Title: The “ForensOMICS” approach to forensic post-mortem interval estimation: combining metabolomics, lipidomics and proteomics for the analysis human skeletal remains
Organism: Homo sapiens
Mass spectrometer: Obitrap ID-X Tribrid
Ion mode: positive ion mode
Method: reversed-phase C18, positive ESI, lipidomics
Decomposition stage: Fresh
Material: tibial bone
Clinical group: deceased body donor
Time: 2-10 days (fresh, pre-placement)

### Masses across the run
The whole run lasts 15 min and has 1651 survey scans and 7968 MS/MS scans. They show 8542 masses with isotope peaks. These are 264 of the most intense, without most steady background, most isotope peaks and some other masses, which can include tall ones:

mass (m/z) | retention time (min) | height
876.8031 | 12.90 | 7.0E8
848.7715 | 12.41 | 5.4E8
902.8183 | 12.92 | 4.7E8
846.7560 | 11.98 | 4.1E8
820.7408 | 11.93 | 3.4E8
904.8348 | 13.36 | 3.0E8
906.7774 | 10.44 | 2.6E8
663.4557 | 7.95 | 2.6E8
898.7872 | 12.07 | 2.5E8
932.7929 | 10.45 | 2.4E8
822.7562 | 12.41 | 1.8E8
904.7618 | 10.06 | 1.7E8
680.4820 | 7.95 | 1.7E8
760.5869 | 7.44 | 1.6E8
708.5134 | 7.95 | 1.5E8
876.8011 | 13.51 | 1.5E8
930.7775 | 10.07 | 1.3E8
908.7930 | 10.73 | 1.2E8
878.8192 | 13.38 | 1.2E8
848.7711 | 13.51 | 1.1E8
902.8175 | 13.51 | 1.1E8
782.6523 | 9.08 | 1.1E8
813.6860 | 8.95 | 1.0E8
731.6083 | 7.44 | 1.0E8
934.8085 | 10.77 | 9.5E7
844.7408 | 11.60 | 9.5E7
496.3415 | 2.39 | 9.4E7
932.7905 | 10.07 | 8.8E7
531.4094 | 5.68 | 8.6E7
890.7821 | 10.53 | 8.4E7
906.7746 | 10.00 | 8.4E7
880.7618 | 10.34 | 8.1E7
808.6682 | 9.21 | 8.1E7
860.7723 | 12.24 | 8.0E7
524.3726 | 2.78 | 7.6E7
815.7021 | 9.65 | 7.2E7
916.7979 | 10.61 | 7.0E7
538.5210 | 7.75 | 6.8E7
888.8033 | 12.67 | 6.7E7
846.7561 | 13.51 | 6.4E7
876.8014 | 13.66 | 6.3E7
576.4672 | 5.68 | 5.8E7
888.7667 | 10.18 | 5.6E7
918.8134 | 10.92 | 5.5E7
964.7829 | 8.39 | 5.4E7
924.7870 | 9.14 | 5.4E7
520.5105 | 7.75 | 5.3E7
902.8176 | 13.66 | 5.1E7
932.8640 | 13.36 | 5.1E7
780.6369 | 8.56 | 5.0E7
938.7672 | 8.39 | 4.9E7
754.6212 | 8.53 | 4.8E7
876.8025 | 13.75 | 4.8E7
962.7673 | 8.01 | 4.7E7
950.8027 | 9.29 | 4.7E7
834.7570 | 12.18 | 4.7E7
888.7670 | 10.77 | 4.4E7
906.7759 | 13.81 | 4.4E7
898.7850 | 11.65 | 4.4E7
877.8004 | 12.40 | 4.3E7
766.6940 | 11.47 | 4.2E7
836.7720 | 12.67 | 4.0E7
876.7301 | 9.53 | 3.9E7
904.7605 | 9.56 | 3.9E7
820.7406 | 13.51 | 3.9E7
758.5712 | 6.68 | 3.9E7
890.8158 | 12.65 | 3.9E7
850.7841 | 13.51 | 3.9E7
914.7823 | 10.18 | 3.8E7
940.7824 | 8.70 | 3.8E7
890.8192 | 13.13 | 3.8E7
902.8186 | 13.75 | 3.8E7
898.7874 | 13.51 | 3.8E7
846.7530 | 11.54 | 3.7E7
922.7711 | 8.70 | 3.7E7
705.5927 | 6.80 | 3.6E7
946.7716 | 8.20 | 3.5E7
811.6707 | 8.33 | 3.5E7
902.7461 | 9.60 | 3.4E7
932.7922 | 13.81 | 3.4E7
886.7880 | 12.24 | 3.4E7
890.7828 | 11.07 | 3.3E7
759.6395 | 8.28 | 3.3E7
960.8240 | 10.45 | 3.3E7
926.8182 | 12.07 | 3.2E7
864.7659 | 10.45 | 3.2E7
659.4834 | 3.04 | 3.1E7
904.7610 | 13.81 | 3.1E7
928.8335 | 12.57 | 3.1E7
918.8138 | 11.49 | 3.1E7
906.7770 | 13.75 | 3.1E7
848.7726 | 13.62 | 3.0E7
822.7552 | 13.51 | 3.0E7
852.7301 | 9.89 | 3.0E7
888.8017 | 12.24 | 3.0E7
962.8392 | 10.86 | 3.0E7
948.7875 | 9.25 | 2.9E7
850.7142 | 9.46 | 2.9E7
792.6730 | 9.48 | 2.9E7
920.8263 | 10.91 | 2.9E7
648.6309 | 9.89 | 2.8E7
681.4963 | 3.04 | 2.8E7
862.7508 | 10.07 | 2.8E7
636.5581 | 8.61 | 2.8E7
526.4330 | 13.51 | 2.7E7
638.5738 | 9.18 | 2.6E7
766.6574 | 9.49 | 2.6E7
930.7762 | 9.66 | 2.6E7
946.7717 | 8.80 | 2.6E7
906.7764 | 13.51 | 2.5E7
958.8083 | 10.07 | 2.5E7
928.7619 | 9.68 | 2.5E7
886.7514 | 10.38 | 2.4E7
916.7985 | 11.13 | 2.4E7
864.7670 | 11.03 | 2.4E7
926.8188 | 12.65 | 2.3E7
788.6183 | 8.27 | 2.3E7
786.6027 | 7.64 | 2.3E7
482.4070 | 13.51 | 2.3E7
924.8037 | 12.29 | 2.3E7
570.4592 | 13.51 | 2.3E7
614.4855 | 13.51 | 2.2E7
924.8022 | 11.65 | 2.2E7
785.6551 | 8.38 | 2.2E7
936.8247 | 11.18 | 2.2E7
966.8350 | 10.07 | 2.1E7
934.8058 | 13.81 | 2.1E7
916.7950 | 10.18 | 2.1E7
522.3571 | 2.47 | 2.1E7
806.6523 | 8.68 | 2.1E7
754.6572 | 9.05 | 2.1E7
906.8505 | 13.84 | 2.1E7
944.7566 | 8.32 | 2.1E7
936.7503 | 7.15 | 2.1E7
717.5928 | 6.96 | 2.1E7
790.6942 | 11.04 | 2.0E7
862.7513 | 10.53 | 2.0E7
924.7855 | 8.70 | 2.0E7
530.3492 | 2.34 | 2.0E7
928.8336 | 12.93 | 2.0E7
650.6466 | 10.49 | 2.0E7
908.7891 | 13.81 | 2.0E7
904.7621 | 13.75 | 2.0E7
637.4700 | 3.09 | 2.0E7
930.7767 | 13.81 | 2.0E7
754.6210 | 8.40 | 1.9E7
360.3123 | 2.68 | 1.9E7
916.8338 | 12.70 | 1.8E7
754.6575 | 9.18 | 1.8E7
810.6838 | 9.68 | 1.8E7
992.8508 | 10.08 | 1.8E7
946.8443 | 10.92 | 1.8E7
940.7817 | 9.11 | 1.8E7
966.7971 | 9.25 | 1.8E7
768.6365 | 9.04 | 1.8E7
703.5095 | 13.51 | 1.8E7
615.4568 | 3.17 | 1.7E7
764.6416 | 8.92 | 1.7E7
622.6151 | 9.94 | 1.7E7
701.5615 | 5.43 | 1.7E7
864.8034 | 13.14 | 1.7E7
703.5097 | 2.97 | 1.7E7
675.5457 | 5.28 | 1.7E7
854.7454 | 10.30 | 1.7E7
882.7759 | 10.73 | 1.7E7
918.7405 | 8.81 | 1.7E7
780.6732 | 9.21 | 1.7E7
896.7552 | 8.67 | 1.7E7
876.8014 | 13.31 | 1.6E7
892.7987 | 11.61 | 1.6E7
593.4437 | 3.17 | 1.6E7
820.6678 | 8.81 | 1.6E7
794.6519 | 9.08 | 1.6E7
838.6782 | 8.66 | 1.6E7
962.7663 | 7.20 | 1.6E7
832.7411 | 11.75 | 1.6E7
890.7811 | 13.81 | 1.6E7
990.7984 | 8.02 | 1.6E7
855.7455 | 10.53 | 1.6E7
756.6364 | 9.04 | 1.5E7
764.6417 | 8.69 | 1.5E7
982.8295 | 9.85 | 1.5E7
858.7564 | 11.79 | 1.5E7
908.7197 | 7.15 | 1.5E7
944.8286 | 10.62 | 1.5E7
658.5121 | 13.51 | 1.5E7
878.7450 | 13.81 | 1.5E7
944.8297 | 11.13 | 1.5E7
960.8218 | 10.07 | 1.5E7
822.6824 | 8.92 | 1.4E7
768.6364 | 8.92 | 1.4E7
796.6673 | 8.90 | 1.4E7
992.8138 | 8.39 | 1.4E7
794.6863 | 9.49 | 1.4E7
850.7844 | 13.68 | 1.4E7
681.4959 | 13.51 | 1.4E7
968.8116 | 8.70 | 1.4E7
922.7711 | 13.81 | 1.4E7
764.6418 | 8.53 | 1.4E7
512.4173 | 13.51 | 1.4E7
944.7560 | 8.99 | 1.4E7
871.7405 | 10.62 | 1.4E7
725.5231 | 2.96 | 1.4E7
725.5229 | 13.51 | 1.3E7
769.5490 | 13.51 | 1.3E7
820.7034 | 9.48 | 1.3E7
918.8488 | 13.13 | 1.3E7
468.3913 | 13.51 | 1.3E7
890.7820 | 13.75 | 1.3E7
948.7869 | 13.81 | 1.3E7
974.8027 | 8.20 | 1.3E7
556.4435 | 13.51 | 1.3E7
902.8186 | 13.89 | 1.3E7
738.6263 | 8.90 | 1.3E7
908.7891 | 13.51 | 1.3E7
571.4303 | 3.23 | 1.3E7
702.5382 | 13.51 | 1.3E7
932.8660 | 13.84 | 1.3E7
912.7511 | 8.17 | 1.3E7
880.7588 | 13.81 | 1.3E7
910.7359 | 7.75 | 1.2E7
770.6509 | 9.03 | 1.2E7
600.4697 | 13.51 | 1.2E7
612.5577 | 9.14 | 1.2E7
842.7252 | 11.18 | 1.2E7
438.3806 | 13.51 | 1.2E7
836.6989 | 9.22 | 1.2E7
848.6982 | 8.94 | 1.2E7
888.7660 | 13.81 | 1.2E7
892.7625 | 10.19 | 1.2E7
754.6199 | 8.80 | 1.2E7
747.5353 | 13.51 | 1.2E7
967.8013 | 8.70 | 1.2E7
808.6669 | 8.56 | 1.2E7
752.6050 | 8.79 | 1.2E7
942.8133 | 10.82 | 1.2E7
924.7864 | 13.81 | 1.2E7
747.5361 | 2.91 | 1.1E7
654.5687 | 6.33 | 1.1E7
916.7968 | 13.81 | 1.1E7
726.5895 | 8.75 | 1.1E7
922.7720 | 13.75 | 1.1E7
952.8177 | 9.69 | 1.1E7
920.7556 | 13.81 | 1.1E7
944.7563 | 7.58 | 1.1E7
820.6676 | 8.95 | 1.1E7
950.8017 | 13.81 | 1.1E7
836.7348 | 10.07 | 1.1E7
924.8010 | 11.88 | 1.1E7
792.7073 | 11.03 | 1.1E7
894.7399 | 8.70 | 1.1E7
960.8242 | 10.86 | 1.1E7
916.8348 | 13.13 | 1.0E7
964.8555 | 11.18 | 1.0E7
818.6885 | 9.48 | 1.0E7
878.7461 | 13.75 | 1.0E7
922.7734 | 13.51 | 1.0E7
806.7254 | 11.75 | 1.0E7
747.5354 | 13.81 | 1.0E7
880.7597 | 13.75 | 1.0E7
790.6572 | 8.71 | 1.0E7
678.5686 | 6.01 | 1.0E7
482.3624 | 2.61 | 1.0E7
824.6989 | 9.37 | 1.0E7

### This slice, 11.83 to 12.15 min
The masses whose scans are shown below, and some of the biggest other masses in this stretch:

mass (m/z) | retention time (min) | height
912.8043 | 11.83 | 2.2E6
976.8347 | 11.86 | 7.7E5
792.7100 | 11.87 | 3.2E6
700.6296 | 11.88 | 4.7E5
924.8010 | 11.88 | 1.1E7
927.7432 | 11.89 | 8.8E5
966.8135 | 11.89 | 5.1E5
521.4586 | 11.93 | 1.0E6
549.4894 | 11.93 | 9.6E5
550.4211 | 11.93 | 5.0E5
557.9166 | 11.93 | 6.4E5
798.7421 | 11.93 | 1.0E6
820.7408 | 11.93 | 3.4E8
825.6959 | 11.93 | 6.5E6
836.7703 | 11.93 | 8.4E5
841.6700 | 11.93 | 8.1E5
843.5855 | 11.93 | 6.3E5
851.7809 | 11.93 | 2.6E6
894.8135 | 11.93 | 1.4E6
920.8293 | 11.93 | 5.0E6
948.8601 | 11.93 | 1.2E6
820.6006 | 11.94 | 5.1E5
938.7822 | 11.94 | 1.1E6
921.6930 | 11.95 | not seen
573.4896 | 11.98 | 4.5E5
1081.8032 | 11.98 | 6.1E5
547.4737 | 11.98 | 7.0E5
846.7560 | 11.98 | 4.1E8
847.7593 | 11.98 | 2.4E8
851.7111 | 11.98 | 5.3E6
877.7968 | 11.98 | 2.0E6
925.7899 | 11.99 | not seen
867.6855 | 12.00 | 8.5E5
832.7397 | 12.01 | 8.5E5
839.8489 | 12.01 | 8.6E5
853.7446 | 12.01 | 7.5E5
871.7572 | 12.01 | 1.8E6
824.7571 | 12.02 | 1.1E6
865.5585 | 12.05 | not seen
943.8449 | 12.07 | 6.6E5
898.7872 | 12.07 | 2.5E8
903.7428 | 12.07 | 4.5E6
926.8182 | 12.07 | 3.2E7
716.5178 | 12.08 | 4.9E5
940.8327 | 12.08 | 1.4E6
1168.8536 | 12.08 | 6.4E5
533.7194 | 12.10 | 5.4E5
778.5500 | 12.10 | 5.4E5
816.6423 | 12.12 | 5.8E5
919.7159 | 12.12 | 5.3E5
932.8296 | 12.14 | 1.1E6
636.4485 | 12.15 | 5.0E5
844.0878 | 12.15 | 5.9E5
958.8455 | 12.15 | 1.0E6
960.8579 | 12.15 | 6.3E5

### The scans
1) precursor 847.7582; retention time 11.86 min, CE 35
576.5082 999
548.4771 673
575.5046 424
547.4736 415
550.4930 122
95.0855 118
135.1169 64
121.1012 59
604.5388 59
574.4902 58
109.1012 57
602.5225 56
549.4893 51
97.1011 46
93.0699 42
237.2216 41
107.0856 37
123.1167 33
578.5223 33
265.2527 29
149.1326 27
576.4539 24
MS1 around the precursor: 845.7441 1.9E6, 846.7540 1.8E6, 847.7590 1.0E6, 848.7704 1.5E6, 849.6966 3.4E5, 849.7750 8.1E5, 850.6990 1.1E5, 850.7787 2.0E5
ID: Composition C53H100NO6+; not identified further. What was isolated is the M+1 isotope of that ion.

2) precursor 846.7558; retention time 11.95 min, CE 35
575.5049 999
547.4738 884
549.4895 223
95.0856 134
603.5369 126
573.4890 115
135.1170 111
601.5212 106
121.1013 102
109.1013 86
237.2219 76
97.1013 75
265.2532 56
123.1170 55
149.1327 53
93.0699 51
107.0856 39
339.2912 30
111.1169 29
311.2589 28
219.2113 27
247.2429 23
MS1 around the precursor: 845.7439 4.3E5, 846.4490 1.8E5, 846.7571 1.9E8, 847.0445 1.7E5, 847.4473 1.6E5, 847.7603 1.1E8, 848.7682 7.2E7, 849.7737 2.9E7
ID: triacylglycerol; TG 50:3; C53H96O6; [M+NH4]+.
Peaks:
  m/z 93.0699 C7H9+
  m/z 95.0856 C7H11+
  m/z 97.1013 C7H13+
  m/z 109.1013 C8H13+
  m/z 123.1170 C9H15+
  m/z 149.1327 C11H17+
  m/z 237.2219 C16H29O+
  m/z 265.2532 C18H33O+
  m/z 547.4738 C35H63O4+
  m/z 549.4895 C35H65O4+
  m/z 573.4890 C37H65O4+
  m/z 575.5049 C37H67O4+
  m/z 601.5212 C39H69O4+
  m/z 603.5369 C39H71O4+

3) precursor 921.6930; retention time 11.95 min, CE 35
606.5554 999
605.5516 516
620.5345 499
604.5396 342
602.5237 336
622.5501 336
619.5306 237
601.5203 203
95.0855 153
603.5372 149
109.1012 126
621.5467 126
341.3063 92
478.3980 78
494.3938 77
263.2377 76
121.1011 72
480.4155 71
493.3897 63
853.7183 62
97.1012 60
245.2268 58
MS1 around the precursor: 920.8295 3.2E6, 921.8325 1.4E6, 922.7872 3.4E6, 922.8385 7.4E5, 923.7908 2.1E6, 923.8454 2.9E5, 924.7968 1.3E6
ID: Small ions: 109.1012 C8H13+, 97.1012 C7H13+, 95.0855 C7H11+.

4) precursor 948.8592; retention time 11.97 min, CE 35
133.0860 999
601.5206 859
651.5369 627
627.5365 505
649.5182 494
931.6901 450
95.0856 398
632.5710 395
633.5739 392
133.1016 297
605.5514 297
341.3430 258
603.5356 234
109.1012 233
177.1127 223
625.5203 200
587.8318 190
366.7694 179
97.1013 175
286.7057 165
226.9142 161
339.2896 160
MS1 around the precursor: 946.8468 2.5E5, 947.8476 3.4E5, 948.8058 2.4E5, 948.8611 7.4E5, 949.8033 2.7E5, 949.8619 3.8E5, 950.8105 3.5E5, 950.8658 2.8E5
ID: Small ions: 133.1016 C10H13+, 133.0860 C6H13O3+, 109.1012 C8H13+, 97.1013 C7H13+, 95.0856 C7H11+.

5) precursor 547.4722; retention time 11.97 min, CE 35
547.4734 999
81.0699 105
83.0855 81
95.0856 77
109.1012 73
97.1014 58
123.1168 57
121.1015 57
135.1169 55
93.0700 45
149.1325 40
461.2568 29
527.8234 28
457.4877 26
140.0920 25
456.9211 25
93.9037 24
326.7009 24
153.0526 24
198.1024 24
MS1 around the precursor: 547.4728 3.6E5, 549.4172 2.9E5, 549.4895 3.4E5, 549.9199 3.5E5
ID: Best ion formula, uncertain: C35H63O4+.
Peaks:
  m/z 81.0699 C6H9+
  m/z 83.0855 C6H11+
  m/z 93.0700 C7H9+
  m/z 95.0856 C7H11+
  m/z 97.1014 C7H13+
  m/z 109.1012 C8H13+
  m/z 123.1168 C9H15+
  m/z 149.1325 C11H17+
  m/z 547.4734 C35H63O4+ (precursor)

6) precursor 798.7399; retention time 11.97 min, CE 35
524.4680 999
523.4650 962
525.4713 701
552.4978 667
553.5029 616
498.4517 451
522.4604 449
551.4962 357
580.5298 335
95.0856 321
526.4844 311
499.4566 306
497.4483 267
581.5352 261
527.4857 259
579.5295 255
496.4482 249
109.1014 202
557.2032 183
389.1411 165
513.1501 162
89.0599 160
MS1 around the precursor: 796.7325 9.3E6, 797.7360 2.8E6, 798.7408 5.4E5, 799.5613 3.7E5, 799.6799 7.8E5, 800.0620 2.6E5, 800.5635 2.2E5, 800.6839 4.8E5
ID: Small ions: 109.1014 C8H13+, 95.0856 C7H11+, 89.0599 C4H9O2+.

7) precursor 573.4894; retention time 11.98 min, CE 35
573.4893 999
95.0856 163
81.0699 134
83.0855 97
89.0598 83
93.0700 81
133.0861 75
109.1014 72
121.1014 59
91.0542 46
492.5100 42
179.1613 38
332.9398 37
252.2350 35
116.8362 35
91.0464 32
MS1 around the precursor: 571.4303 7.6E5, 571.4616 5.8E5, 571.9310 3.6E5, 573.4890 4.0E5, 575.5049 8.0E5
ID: Appears at about the same time as scan 2, whose fragments include this mass, so it may be a piece broken off in the ion source. Going by this scan only: Best ion formula, uncertain: C37H65O4+. This scan alone may not settle the call.
Peaks:
  m/z 81.0699 C6H9+
  m/z 83.0855 C6H11+
  m/z 91.0542 C7H7+
  m/z 93.0700 C7H9+
  m/z 95.0856 C7H11+
  m/z 109.1014 C8H13+
  m/z 573.4893 C37H65O4+ (precursor)

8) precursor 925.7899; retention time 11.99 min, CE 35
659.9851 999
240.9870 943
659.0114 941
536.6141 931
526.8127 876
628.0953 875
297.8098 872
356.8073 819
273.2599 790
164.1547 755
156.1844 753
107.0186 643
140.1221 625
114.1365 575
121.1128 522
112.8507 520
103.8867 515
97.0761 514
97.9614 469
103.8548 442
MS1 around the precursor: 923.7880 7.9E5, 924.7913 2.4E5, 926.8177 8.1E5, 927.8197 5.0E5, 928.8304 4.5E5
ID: Best ion formula, uncertain: C57H106NaO7+. Another ion of the same compound would help confirm this. Much of the strong signal is not assigned to this ion.

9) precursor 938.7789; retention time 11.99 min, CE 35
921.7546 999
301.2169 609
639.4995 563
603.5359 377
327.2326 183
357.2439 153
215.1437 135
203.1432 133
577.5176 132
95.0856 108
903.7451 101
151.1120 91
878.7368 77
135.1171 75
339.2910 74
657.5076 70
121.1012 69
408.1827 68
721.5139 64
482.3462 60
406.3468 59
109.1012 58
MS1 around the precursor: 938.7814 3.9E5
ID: Small ions: 151.1120 C10H15O+, 109.1012 C8H13+, 95.0856 C7H11+. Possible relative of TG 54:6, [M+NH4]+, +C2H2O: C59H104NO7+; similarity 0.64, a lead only.

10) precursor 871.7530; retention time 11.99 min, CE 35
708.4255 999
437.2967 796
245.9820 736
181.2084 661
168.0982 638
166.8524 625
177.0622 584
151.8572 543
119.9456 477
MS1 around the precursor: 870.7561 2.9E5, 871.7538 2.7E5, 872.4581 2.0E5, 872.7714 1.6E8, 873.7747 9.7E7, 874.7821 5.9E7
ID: Best ion formula, uncertain: C59H99O4+. This scan alone may not settle the call. Much of the strong signal is not assigned to this ion.

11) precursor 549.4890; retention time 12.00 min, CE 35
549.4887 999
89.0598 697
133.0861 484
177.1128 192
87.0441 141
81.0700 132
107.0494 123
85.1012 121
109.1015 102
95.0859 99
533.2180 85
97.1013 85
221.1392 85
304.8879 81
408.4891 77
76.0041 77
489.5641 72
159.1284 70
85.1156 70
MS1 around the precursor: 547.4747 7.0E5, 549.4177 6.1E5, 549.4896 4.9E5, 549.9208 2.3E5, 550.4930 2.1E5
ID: Small ions: 133.0861 C6H13O3+, 109.1015 C8H13+, 107.0494 C7H7O+, 97.1013 C7H13+, 95.0859 C7H11+, 89.0598 C4H9O2+, 87.0441 C4H7O2+, 85.1012 C6H13+, 81.0700 C6H9+. The spectrum may be mixed.

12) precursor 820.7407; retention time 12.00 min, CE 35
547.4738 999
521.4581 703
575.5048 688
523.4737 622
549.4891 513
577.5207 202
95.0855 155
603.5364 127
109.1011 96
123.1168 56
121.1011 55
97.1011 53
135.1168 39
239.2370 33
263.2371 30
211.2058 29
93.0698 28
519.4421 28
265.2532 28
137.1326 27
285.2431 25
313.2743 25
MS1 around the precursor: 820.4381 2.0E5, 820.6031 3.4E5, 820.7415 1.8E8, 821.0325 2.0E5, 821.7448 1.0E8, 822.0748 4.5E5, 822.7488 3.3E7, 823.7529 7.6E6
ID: Lipid: TG 48:2 (C51H94O6, [M+NH4]+).
Peaks:
  m/z 95.0855 C7H11+
  m/z 97.1011 C7H13+
  m/z 109.1011 C8H13+
  m/z 123.1168 C9H15+
  m/z 521.4581 C33H61O4+
  m/z 523.4737 C33H63O4+
  m/z 547.4738 C35H63O4+
  m/z 549.4891 C35H65O4+
  m/z 575.5048 C37H67O4+
  m/z 577.5207 C37H69O4+
  m/z 603.5364 C39H71O4+

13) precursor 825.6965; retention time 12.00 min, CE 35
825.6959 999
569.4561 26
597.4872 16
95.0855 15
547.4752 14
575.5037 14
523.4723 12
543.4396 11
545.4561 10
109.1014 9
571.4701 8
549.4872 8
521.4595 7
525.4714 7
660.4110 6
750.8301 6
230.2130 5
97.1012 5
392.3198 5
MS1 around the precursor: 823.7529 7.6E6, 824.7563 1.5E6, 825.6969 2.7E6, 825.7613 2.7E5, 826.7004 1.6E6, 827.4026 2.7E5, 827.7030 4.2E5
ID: Appears at about the same time as scan 12, and together they fit one molecule, C51H94O6, as [M+NH4]+ there and [M+Na]+ here. So this ion is probably C51H94NaO6+.
Peaks:
  m/z 95.0855 C7H11+
  m/z 97.1012 C7H13+
  m/z 109.1014 C8H13+
  m/z 569.4561 C35H62NaO4+
  m/z 597.4872 C37H66NaO4+
  m/z 825.6959 C51H94NaO6+ (precursor)

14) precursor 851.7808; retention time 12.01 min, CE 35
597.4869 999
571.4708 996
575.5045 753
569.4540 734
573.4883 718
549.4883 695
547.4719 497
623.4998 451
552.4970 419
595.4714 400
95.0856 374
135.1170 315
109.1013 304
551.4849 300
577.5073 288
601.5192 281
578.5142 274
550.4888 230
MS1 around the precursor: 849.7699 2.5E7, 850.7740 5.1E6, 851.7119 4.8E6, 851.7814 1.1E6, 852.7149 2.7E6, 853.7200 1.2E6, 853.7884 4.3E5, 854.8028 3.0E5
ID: Small ions: 109.1013 C8H13+, 95.0856 C7H11+. The spectrum may be mixed.

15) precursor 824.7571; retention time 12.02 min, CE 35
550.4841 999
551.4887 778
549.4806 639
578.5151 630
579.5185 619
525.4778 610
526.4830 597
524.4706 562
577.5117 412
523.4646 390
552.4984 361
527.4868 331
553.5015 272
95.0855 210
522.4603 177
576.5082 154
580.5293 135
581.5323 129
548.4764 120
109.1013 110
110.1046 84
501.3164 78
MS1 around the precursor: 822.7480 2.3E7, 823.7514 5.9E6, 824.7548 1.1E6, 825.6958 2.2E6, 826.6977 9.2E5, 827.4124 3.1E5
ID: Small ions: 109.1013 C8H13+, 95.0855 C7H11+.

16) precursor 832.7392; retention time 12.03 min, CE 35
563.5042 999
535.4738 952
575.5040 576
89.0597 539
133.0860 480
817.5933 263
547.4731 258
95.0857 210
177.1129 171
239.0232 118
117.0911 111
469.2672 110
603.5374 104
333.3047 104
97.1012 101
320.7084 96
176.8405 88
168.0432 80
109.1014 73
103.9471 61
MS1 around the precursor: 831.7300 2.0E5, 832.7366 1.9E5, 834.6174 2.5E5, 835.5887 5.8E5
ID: [M+NH4]+ of TG 49:3, C52H94O6 (rule-based lipid annotation).
Peaks:
  m/z 95.0857 C7H11+
  m/z 97.1012 C7H13+
  m/z 109.1014 C8H13+
  m/z 117.0911 C6H13O2+
  m/z 535.4738 C34H63O4+
  m/z 547.4731 C35H63O4+
  m/z 563.5042 C36H67O4+
  m/z 575.5040 C37H67O4+
  m/z 603.5374 C39H71O4+

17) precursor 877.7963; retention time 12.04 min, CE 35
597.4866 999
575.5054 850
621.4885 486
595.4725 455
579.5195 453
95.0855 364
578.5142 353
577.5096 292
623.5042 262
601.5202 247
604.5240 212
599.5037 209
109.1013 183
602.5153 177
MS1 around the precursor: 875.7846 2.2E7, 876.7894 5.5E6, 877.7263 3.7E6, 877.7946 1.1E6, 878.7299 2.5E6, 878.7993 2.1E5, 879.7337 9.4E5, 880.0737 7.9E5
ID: Best ion formula, uncertain: C54H105N2O6+. Another ion of the same compound would help confirm this. The spectrum may be mixed.

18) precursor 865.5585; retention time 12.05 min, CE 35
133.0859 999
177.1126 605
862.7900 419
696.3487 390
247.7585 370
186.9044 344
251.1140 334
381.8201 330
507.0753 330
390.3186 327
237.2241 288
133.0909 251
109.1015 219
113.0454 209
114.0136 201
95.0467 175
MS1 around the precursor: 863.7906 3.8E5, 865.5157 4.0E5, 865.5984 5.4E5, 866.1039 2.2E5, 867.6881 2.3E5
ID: Small ions: 133.0859 C6H13O3+, 109.1015 C8H13+.

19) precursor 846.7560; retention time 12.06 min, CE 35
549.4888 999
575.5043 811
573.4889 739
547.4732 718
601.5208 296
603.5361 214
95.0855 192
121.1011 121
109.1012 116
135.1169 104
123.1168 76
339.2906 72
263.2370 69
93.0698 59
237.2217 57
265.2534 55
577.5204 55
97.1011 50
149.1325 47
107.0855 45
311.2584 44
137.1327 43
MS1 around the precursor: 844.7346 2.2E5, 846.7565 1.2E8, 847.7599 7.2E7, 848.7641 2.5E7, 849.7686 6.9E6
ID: [M+NH4]+ of TG 50:3, C53H96O6 (rule-based lipid annotation).
Peaks:
  m/z 93.0698 C7H9+
  m/z 95.0855 C7H11+
  m/z 97.1011 C7H13+
  m/z 107.0855 C8H11+
  m/z 109.1012 C8H13+
  m/z 123.1168 C9H15+
  m/z 137.1327 C10H17+
  m/z 149.1325 C11H17+
  m/z 237.2217 C16H29O+
  m/z 263.2370 C18H31O+
  m/z 265.2534 C18H33O+
  m/z 311.2584 C19H35O3+
  m/z 339.2906 C21H39O3+
  m/z 547.4732 C35H63O4+
  m/z 549.4888 C35H65O4+
  m/z 573.4889 C37H65O4+
  m/z 575.5043 C37H67O4+
  m/z 577.5204 C37H69O4+
  m/z 601.5208 C39H69O4+
  m/z 603.5361 C39H71O4+

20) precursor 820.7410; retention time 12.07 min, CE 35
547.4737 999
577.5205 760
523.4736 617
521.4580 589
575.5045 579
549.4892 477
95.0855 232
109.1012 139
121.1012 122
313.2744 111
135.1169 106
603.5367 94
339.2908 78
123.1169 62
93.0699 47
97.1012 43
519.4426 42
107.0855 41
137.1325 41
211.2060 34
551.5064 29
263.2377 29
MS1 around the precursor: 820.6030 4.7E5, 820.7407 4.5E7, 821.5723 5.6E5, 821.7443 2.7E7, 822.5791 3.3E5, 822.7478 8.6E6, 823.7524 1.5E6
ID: [M+NH4]+ of TG 48:2, C51H94O6 (rule-based lipid annotation). Only the total of carbons and double bonds is known.
Peaks:
  m/z 93.0699 C7H9+
  m/z 95.0855 C7H11+
  m/z 97.1012 C7H13+
  m/z 107.0855 C8H11+
  m/z 109.1012 C8H13+
  m/z 123.1169 C9H15+
  m/z 137.1325 C10H17+
  m/z 313.2744 C19H37O3+
  m/z 339.2908 C21H39O3+
  m/z 519.4426 C33H59O4+
  m/z 521.4580 C33H61O4+
  m/z 523.4736 C33H63O4+
  m/z 547.4737 C35H63O4+
  m/z 549.4892 C35H65O4+
  m/z 575.5045 C37H67O4+
  m/z 577.5205 C37H69O4+
  m/z 603.5367 C39H71O4+

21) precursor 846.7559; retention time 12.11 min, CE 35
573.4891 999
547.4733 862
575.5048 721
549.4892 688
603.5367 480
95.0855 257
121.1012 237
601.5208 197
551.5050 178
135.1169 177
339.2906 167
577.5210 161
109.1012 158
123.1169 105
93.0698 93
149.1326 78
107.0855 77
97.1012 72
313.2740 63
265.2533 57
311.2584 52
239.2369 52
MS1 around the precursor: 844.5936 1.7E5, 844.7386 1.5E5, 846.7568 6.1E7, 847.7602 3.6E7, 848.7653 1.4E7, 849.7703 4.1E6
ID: triacylglycerol; TG 50:3; C53H96O6; [M+NH4]+. Only the total of carbons and double bonds is known.
Peaks:
  m/z 93.0698 C7H9+
  m/z 95.0855 C7H11+
  m/z 97.1012 C7H13+
  m/z 107.0855 C8H11+
  m/z 109.1012 C8H13+
  m/z 123.1169 C9H15+
  m/z 149.1326 C11H17+
  m/z 239.2369 C16H31O+
  m/z 265.2533 C18H33O+
  m/z 311.2584 C19H35O3+
  m/z 313.2740 C19H37O3+
  m/z 339.2906 C21H39O3+
  m/z 547.4733 C35H63O4+
  m/z 549.4892 C35H65O4+
  m/z 551.5050 C35H67O4+
  m/z 573.4891 C37H65O4+
  m/z 575.5048 C37H67O4+
  m/z 577.5210 C37H69O4+
  m/z 601.5208 C39H69O4+
  m/z 603.5367 C39H71O4+

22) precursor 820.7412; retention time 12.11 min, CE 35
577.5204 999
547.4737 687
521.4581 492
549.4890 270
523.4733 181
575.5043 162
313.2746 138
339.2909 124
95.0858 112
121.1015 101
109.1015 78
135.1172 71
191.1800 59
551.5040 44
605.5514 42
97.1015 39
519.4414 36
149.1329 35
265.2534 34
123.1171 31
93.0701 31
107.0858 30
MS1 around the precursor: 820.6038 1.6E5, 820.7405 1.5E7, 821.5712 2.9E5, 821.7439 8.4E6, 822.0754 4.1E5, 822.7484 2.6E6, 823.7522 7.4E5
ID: Lipid: TG 48:2 (C51H94O6, [M+NH4]+). Only the total of carbons and double bonds is known.
Peaks:
  m/z 95.0858 C7H11+
  m/z 109.1015 C8H13+
  m/z 191.1800 C14H23+
  m/z 313.2746 C19H37O3+
  m/z 339.2909 C21H39O3+
  m/z 521.4581 C33H61O4+
  m/z 523.4733 C33H63O4+
  m/z 547.4737 C35H63O4+
  m/z 549.4890 C35H65O4+
  m/z 551.5040 C35H67O4+
  m/z 575.5043 C37H67O4+
  m/z 577.5204 C37H69O4+
  m/z 605.5514 C39H73O4+

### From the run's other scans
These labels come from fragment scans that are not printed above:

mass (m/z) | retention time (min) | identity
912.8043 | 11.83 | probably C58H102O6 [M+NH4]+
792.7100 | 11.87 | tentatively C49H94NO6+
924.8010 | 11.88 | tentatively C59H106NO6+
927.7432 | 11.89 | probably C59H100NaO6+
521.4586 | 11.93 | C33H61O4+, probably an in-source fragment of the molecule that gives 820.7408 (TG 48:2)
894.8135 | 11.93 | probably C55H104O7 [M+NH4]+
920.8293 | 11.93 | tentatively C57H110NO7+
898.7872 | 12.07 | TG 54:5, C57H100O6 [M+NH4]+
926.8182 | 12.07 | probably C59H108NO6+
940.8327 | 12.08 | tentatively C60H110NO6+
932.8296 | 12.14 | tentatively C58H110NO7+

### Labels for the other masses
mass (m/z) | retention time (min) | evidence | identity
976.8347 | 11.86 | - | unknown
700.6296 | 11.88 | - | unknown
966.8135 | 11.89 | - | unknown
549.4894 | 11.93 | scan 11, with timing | probably an in-source fragment of the molecule that gives 820.7408 (TG 48:2)
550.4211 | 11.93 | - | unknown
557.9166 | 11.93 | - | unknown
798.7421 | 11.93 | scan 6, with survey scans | probably an isotope peak of 794.7253
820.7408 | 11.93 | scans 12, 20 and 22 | TG 48:2, C51H94O6 [M+NH4]+
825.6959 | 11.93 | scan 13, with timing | probably [M+Na]+ of the molecule that gives 820.7408 (TG 48:2)
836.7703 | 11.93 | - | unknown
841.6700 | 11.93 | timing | probably [M+K]+ of the molecule that gives 820.7408 (TG 48:2)
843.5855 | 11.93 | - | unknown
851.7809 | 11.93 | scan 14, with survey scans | probably an isotope peak of 846.7560
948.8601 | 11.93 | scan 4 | unknown
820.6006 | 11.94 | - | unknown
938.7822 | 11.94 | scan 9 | unknown
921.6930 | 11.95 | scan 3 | unknown
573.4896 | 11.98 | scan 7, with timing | C37H65O4+, probably an in-source fragment of the molecule that gives 846.7560 (TG 50:3)
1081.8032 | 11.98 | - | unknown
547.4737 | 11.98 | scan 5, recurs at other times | tentatively C35H63O4+ (perhaps background, or a peak's tail)
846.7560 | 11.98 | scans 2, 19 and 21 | TG 50:3, C53H96O6 [M+NH4]+
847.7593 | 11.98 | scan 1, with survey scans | probably an isotope peak of 846.7560
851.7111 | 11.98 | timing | probably [M+Na]+ of the molecule that gives 846.7560 (TG 50:3)
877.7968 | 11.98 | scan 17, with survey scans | probably an isotope peak of 875.7867, and not the ion that its scan alone suggests
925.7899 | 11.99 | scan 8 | tentatively C57H106NaO7+ (the spectrum may be mixed) (not in the survey scan, so doubtful)
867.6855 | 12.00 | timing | probably [M+K]+ of the molecule that gives 846.7560 (TG 50:3)
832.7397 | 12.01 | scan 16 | TG 49:3, C52H94O6 [M+NH4]+
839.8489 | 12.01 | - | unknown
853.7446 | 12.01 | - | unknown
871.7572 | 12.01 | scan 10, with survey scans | probably an isotope peak of 870.7556, and not the ion that its scan alone suggests
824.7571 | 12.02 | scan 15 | unknown
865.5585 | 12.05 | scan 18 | unknown
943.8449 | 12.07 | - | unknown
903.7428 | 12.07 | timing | probably [M+Na]+ of the molecule that gives 898.7872 (TG 54:5)
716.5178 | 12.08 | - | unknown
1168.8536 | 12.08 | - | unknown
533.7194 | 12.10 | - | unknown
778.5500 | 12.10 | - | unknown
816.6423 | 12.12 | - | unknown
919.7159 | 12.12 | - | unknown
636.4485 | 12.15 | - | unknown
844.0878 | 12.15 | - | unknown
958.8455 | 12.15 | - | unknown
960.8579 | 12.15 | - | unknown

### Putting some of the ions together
- At 11.93 min, 5 masses probably come from one molecule, TG 48:2 (C51H94O6): 820.7408 [M+NH4]+, 825.6959 [M+Na]+, 841.6700 [M+K]+, 521.4586 fragment and 549.4894 fragment.
- At 11.98 min, 4 masses probably come from one molecule, TG 50:3 (C53H96O6): 846.7560 [M+NH4]+, 851.7111 [M+Na]+, 867.6855 [M+K]+ and 573.4896 fragment.
- At 12.07 min, 2 masses probably come from one molecule, TG 54:5 (C57H100O6): 898.7872 [M+NH4]+ and 903.7428 [M+Na]+.